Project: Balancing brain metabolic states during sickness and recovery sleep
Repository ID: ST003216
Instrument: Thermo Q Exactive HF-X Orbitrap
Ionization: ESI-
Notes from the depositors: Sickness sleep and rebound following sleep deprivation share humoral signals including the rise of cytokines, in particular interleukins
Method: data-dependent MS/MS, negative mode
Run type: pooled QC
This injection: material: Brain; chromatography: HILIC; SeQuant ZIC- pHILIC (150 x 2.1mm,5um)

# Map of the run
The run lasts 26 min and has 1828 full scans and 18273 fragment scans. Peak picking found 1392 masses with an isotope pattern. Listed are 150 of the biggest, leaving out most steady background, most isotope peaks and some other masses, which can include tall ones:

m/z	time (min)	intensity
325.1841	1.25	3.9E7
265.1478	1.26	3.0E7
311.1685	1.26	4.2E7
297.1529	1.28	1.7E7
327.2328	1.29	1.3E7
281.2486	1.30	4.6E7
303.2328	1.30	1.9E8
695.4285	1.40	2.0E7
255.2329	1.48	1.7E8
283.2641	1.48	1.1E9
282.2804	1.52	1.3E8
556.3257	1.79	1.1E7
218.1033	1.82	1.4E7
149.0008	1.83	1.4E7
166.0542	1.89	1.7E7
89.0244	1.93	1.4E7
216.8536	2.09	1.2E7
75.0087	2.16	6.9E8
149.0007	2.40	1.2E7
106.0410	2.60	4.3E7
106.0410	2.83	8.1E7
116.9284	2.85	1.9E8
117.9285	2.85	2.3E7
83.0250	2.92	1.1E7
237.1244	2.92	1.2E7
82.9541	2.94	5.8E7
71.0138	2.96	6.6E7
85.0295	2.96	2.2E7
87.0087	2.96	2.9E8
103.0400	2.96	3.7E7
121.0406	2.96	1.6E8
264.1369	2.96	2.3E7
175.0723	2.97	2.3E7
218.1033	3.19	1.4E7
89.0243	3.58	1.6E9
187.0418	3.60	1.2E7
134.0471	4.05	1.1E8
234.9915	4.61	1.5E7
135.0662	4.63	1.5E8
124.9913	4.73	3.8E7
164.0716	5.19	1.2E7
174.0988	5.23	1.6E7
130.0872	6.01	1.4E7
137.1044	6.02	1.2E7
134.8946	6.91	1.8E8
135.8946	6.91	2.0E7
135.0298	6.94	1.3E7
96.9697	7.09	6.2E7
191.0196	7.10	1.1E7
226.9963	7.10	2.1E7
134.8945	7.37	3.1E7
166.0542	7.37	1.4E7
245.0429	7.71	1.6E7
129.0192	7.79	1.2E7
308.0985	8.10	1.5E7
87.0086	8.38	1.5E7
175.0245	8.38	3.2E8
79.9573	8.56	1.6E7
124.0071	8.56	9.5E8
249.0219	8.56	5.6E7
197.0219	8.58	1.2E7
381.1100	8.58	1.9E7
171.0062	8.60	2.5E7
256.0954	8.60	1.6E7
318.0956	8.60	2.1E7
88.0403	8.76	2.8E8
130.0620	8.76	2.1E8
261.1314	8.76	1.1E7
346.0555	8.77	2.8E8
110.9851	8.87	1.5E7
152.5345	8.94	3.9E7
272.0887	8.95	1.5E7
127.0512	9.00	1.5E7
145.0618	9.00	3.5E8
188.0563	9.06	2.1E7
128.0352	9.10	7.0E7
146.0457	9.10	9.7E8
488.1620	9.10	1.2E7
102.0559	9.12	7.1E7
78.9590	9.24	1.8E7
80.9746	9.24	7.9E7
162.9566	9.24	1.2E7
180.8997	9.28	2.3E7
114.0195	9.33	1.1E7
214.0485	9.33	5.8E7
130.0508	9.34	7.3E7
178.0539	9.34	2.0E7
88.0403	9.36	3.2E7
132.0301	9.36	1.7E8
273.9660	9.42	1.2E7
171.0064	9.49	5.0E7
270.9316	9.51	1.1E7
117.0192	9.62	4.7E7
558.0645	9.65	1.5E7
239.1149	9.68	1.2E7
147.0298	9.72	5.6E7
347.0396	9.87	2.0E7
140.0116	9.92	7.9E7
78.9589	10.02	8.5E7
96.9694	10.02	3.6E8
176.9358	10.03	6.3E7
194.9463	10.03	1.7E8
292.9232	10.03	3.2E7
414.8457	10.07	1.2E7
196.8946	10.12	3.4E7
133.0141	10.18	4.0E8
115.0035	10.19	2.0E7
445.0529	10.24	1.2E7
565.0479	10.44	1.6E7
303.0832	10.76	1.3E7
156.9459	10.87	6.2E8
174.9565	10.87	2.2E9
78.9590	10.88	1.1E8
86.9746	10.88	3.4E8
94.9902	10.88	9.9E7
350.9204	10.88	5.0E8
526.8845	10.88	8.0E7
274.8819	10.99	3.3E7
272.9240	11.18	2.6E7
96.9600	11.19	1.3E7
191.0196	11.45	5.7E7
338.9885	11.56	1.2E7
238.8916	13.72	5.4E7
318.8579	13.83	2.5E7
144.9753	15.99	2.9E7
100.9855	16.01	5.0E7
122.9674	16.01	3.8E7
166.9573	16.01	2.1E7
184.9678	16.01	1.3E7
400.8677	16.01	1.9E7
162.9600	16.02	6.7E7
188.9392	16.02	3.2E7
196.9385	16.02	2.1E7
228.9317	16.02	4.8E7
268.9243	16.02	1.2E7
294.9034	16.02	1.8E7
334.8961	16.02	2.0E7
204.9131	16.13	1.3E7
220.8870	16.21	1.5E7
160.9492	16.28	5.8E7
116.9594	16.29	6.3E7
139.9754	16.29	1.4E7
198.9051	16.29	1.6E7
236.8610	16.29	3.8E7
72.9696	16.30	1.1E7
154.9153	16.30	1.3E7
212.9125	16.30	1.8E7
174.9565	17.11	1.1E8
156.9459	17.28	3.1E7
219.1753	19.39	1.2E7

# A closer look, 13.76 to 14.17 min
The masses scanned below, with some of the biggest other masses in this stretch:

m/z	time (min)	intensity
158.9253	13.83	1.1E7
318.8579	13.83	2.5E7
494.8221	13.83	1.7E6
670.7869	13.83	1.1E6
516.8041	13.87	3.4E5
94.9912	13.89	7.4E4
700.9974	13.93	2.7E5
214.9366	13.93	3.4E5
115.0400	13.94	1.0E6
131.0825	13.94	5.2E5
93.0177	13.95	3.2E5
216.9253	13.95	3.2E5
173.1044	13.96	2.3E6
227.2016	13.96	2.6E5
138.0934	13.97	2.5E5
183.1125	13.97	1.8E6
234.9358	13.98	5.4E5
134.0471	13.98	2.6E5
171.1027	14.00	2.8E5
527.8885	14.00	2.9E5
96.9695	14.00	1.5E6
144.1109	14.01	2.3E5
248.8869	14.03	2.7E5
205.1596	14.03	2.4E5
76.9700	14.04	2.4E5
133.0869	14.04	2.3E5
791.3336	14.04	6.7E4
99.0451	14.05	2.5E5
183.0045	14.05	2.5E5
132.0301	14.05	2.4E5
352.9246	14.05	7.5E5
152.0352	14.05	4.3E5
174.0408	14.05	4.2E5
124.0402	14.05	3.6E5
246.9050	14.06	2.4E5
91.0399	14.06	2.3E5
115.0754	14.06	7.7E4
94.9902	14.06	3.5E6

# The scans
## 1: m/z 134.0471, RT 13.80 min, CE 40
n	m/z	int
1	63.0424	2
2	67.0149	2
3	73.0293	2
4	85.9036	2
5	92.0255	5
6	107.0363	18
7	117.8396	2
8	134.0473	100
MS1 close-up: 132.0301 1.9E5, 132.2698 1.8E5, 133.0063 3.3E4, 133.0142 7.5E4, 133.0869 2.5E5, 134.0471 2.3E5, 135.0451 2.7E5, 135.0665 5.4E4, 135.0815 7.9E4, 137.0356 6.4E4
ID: The ion is C5H4N5-.
Assigned peaks:
134.0473: C5H4N5- (precursor)
107.0363: C4H3N4- (HCN lost)
92.0255: C4H2N3- (CH2N2 lost)

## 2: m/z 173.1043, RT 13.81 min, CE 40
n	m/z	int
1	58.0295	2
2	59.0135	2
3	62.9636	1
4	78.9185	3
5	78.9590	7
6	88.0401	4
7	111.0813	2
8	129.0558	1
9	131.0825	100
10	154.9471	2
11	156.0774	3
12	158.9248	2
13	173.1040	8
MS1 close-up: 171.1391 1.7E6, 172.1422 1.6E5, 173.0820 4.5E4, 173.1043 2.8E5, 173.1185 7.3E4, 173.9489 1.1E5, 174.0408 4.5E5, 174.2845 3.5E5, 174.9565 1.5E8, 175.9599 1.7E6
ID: Ion C6H13N4O2-, likely [M-H]- of C6H14N4O2; structure open.
Assigned peaks:
173.1040: C6H13N4O2- (precursor)
131.0825: C5H11N2O2- (CH2N2 lost)
Structure candidates for C6H14N4O2 [M-H]-, most likely first:
Arginine, NC(N)=NCCCC(N)C(=O)O 0.17
3-amino-5-(diaminomethylideneamino)pentanoic acid, N=C(N)NCCC(N)CC(=O)O 0.03
other 0.80

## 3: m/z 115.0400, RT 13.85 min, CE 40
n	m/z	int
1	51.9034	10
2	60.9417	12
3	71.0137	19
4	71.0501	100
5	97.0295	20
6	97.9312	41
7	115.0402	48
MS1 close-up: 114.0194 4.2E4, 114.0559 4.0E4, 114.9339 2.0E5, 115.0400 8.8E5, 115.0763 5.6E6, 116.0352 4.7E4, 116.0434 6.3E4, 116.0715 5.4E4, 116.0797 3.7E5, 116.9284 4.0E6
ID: Ion C5H7O3-, likely [M-H]- of C5H8O3; structure open.
Assigned peaks:
115.0402: C5H7O3- (precursor)
97.0295: C5H5O2- (H2O lost)
71.0501: C4H7O- (CO2 lost)
71.0137: C3H3O2- (C2H4O lost)
Structure candidates for C5H8O3 [M-H]-, most likely first:
3-hydroxycyclobutane-1-carboxylic acid, O=C(O)C1CC(O)C1 0.18
4-hydroxypent-2-enoic acid, CC(O)C=CC(=O)O 0.15
2-hydroxycyclobutane-1-carboxylic acid, O=C(O)C1CCC1O 0.06
5-oxopentanoate, O=CCCCC(=O)O 0.04
4-methyloxetane-2-carboxylic acid, CC1CC(C(=O)O)O1 0.03
other 0.54

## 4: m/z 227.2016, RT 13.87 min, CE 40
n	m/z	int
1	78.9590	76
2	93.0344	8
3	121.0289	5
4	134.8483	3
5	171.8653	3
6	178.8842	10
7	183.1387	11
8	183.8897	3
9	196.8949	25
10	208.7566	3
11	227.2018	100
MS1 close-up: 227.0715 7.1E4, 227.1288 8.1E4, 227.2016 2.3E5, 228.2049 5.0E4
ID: Ion formula probably C14H27O2-.

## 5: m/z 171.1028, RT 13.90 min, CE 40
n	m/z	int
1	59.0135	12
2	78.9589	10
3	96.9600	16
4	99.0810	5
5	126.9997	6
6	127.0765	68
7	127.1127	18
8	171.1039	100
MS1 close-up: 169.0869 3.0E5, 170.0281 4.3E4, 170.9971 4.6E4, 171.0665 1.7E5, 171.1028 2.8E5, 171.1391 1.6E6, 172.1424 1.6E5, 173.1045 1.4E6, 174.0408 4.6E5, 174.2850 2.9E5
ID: The ion is C9H15O3-.
Assigned peaks:
171.1039: C9H15O3- (precursor)
127.1127: C8H15O- (CO2 lost)
127.0765: C7H11O2- (C2H4O lost)
99.0810: C6H11O- (C3H4O2 lost)
59.0135: C2H3O2-

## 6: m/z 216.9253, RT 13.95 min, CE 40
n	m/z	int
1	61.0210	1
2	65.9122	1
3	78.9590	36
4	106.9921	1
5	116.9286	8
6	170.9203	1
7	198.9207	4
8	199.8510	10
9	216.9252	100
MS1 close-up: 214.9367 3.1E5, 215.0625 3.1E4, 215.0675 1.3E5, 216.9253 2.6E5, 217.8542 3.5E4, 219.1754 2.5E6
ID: Reads as inorganic or metal-containing ion.

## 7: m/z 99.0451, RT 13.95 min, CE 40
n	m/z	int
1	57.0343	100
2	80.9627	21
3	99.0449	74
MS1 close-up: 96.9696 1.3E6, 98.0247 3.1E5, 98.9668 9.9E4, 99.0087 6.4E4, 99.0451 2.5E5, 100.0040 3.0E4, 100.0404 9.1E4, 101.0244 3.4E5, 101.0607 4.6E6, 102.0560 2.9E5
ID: Ion C5H7O2-, likely [M-H]- of C5H8O2; structure open.
Assigned peaks:
99.0449: C5H7O2- (precursor)
57.0343: C3H5O- (C2H2O lost)

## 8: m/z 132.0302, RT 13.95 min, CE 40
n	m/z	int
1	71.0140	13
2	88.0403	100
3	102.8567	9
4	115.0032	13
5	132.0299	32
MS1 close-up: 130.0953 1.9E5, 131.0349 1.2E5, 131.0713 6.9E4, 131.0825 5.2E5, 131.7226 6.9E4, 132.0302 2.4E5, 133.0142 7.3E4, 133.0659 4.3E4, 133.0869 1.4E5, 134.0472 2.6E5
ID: The ion is C4H6NO4-. Likely class: Carboxylic acids and derivatives.
Assigned peaks:
132.0299: C4H6NO4- (precursor)
115.0032: C4H3O4- (NH3 lost)
88.0403: C3H6NO2- (CO2 lost)
71.0140: C3H3O2- (CH3NO2 lost)

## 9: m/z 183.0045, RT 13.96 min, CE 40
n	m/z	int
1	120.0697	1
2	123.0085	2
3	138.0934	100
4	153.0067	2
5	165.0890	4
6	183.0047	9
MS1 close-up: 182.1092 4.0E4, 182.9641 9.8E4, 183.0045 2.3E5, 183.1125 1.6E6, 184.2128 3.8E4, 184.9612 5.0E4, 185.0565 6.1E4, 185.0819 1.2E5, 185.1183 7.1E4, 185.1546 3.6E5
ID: Ion C6H3N2O5-, likely [M-H]- of C6H4N2O5; structure open. Some main peaks are unassigned, so the spectrum may be mixed. The spectrum may be mixed.

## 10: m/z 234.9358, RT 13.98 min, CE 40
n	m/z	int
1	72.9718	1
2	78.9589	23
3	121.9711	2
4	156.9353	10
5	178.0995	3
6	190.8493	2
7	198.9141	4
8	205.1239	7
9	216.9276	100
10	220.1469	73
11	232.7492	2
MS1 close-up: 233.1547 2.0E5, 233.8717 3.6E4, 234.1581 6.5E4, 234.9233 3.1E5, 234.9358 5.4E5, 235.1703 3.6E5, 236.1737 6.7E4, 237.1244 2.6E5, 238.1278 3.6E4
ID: Reads as inorganic or metal-containing ion. The spectrum may be mixed.

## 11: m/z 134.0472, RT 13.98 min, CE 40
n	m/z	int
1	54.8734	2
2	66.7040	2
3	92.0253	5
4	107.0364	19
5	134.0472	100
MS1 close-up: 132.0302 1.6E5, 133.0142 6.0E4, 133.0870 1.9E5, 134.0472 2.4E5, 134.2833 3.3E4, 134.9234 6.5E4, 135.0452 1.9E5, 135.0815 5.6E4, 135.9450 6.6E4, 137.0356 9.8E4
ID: The ion is C5H4N5-.
Assigned peaks:
134.0472: C5H4N5- (precursor)
107.0364: C4H3N4- (HCN lost)
92.0253: C4H2N3- (CH2N2 lost)

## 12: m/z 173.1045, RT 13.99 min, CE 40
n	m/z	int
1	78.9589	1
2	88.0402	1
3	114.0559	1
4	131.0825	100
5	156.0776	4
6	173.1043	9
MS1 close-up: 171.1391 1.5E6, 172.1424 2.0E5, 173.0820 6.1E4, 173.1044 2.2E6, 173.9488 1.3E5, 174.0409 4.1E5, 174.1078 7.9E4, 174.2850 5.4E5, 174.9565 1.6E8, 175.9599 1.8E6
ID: [M-H]- of C6H14N4O2: Arginine, NC(N)=NCCCC(N)C(=O)O. Likely class: Carboxylic acids and derivatives.
Assigned peaks:
173.1043: C6H13N4O2- (precursor)
156.0776: C6H10N3O2- (NH3 lost)
131.0825: C5H11N2O2- (CH2N2 lost)
Structure candidates for C6H14N4O2 [M-H]-, most likely first:
Arginine, NC(N)=NCCCC(N)C(=O)O 0.92
other 0.08

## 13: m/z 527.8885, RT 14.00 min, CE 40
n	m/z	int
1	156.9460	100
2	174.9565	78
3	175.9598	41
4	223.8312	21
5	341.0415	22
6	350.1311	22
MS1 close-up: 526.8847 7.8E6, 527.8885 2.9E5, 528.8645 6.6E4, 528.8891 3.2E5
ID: Reads as inorganic or metal-containing ion.

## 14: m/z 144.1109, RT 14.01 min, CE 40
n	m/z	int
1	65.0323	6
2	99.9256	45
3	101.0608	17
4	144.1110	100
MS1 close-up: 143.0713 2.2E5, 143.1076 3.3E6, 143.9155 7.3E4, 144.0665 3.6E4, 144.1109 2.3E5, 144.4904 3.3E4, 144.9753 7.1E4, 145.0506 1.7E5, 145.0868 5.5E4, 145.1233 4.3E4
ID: Ion formula probably C8H15O2-. The selected precursor is its M+1 isotope peak.

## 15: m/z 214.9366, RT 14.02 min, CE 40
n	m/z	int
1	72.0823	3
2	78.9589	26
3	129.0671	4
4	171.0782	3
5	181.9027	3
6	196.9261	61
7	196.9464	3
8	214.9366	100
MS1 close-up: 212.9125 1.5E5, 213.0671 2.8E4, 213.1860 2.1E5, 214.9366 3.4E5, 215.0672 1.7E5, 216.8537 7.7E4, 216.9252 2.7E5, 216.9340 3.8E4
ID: Reads as inorganic or metal-containing ion.

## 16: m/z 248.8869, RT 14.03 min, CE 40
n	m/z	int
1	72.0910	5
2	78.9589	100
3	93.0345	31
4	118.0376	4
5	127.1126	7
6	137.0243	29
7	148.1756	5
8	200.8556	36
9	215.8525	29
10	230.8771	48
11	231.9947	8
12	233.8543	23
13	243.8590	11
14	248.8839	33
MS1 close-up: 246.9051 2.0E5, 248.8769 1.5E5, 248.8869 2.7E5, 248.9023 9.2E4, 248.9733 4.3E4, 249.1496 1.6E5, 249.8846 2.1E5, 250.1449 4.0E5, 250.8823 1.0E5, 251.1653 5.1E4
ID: Reads as inorganic or metal-containing ion. The spectrum may be mixed.

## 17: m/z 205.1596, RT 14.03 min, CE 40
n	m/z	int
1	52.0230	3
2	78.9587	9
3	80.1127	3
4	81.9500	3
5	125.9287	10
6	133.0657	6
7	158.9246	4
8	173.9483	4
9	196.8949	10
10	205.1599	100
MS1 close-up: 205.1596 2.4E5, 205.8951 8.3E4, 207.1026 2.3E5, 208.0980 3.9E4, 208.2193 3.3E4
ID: Ion C14H21O-, likely [M-H]- of C14H22O; structure open.

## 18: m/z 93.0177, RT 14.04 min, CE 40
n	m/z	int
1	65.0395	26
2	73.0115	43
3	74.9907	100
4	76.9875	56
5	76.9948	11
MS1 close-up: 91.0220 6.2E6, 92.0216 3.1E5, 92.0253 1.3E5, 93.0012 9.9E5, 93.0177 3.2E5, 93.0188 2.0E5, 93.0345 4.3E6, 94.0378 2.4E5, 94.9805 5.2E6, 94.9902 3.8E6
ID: Mass differences fit HF to 73.0115. No formula scored well. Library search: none. The spectrum may be mixed.

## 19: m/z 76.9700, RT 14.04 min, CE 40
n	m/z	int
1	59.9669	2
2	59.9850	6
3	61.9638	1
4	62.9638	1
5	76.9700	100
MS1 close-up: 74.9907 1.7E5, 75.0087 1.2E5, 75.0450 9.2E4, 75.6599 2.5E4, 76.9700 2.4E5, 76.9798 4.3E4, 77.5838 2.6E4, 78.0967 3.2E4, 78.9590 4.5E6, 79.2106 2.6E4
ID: Reads as inorganic or metal-containing ion.

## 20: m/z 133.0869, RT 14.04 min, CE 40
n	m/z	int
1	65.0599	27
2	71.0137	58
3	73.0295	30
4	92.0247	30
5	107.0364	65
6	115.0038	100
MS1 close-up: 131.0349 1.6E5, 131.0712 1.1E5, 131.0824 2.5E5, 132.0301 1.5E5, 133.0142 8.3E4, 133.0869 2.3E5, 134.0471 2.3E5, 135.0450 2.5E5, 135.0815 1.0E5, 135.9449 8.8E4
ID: Ion formula probably C6H13O3-.

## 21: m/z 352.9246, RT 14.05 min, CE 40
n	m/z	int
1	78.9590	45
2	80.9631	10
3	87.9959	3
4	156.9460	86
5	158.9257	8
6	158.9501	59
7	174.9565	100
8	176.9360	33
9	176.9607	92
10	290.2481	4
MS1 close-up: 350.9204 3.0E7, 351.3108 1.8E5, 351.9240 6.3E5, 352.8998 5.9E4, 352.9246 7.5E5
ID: Reads as inorganic or metal-containing ion.

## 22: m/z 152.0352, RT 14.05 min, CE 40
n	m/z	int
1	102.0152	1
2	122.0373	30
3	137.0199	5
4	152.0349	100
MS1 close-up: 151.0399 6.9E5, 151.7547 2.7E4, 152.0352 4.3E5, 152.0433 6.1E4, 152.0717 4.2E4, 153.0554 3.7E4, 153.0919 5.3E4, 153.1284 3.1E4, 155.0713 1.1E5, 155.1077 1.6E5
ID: Ion C7H6NO3-, likely [M-H]- of C7H7NO3; structure open.

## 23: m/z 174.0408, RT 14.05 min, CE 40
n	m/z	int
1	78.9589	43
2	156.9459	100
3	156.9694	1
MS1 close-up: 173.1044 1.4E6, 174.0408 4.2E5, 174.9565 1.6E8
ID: Ion formula probably C6H8NO5-. Some main peaks are unassigned, so the spectrum may be mixed.

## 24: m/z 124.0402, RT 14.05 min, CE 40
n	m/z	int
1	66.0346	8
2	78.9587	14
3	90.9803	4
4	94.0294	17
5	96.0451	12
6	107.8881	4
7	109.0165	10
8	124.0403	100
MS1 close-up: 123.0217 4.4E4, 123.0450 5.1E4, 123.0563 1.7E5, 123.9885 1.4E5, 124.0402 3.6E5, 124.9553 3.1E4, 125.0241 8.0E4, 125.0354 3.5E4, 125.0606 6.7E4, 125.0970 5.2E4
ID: The ion is C6H6NO2-.
Assigned peaks:
124.0403: C6H6NO2- (precursor)
109.0165: C5H3NO2-•
96.0451: C5H6NO- (CO lost)
94.0294: C5H4NO- (CH2O lost)
66.0346: C4H4N- (C2H2O2 lost)

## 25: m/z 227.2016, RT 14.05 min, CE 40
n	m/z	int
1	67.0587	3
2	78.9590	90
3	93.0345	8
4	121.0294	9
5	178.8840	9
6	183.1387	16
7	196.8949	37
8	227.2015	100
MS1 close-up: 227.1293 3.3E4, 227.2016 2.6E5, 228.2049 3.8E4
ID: Ion formula probably C14H27O2-.

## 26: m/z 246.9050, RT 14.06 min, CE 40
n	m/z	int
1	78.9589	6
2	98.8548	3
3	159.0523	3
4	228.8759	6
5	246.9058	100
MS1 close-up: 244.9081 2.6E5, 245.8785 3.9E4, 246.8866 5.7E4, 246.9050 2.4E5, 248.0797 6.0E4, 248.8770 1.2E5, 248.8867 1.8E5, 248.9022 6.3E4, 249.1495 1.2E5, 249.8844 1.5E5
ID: Reads as inorganic or metal-containing ion.

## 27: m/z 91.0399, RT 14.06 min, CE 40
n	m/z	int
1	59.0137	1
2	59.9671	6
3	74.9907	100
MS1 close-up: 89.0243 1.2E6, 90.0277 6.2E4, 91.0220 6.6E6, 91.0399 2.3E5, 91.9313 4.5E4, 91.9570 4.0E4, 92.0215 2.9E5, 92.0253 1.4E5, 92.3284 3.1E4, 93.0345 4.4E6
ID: Ion C3H7O3-, likely [M-H]- of C3H8O3; structure open. Some main peaks are unassigned, so the spectrum may be mixed. The spectrum may be mixed.

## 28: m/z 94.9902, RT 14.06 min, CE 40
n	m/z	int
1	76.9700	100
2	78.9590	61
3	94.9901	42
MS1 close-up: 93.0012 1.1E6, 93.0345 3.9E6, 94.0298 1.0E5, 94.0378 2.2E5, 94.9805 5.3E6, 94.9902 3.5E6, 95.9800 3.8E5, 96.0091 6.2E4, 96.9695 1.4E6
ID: Ion formula probably CH4O3P-. The spectrum may be mixed.

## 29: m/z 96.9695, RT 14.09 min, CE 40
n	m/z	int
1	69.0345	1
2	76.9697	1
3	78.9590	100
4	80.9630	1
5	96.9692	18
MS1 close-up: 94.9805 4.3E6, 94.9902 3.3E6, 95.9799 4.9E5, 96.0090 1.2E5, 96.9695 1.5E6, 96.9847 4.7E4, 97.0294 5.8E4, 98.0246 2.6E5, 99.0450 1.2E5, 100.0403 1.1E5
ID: Reads as inorganic or metal-containing ion.

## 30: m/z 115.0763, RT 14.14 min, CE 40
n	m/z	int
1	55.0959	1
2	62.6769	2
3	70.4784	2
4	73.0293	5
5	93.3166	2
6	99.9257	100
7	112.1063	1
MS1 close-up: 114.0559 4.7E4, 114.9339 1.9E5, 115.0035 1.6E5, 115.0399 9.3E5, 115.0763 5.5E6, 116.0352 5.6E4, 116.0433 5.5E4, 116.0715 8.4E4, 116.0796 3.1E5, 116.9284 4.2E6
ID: Ion C6H11O2-, likely [M-H]- of C6H12O2; structure open. Some main peaks are unassigned, so the spectrum may be mixed.

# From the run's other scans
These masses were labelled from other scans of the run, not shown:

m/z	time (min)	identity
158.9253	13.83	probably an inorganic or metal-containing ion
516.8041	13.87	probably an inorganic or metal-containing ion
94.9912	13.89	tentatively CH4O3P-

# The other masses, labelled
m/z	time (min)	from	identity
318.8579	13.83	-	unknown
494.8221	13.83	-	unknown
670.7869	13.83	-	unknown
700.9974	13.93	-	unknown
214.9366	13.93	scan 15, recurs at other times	probably an inorganic or metal-containing ion (perhaps background, or a peak's tail)
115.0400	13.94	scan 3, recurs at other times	probably C5H8O3 [M-H]- (perhaps background, or a peak's tail)
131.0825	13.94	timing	probably an in-source fragment of the molecule that gives 173.1044 (Arginine)
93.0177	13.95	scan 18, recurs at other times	unknown (perhaps background, or a peak's tail)
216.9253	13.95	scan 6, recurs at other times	probably an inorganic or metal-containing ion (perhaps background, or a peak's tail)
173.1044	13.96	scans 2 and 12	Arginine, C6H14N4O2 [M-H]-
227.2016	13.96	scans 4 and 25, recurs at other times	tentatively C14H27O2- (perhaps background, or a peak's tail)
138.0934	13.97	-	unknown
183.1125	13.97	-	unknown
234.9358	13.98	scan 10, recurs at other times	probably an inorganic or metal-containing ion (perhaps background, or a peak's tail)
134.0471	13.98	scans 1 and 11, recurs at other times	C5H4N5- (perhaps background, or a peak's tail)
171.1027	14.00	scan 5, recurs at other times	C9H15O3- (perhaps background, or a peak's tail)
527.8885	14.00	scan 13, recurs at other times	probably an inorganic or metal-containing ion (perhaps background, or a peak's tail)
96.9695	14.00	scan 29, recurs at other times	probably an inorganic or metal-containing ion (perhaps background, or a peak's tail)
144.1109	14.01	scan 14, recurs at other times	perhaps an isotope peak of C8H15O2- (perhaps background, or a peak's tail)
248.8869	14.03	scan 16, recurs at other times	probably an inorganic or metal-containing ion (perhaps background, or a peak's tail)
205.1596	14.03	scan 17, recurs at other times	probably C14H22O [M-H]- (perhaps background, or a peak's tail)
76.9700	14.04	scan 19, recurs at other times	probably an inorganic or metal-containing ion (perhaps background, or a peak's tail)
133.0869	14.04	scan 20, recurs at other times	tentatively C6H13O3- (perhaps background, or a peak's tail)
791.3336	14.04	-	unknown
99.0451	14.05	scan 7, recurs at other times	probably C5H8O2 [M-H]- (perhaps background, or a peak's tail)
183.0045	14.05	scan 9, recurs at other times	probably C6H4N2O5 [M-H]- (the spectrum may be mixed) (perhaps background, or a peak's tail)
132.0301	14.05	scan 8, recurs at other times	C4H6NO4- (perhaps background, or a peak's tail)
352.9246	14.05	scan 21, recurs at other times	probably an inorganic or metal-containing ion (perhaps background, or a peak's tail)
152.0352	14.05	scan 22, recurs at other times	probably C7H7NO3 [M-H]- (perhaps background, or a peak's tail)
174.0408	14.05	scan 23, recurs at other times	tentatively C6H8NO5- (the spectrum may be mixed) (perhaps background, or a peak's tail)
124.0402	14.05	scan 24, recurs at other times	C6H6NO2- (perhaps background, or a peak's tail)
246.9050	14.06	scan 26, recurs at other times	probably an inorganic or metal-containing ion (perhaps background, or a peak's tail)
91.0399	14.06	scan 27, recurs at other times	probably C3H8O3 [M-H]- (the spectrum may be mixed) (perhaps background, or a peak's tail)
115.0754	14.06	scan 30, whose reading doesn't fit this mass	unknown
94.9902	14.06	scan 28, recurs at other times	tentatively CH4O3P- (the spectrum may be mixed) (perhaps background, or a peak's tail)

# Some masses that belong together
- At 13.96 min, 2 masses probably come from one molecule, Arginine (C6H14N4O2): 173.1044 [M-H]- and 131.0825 fragment.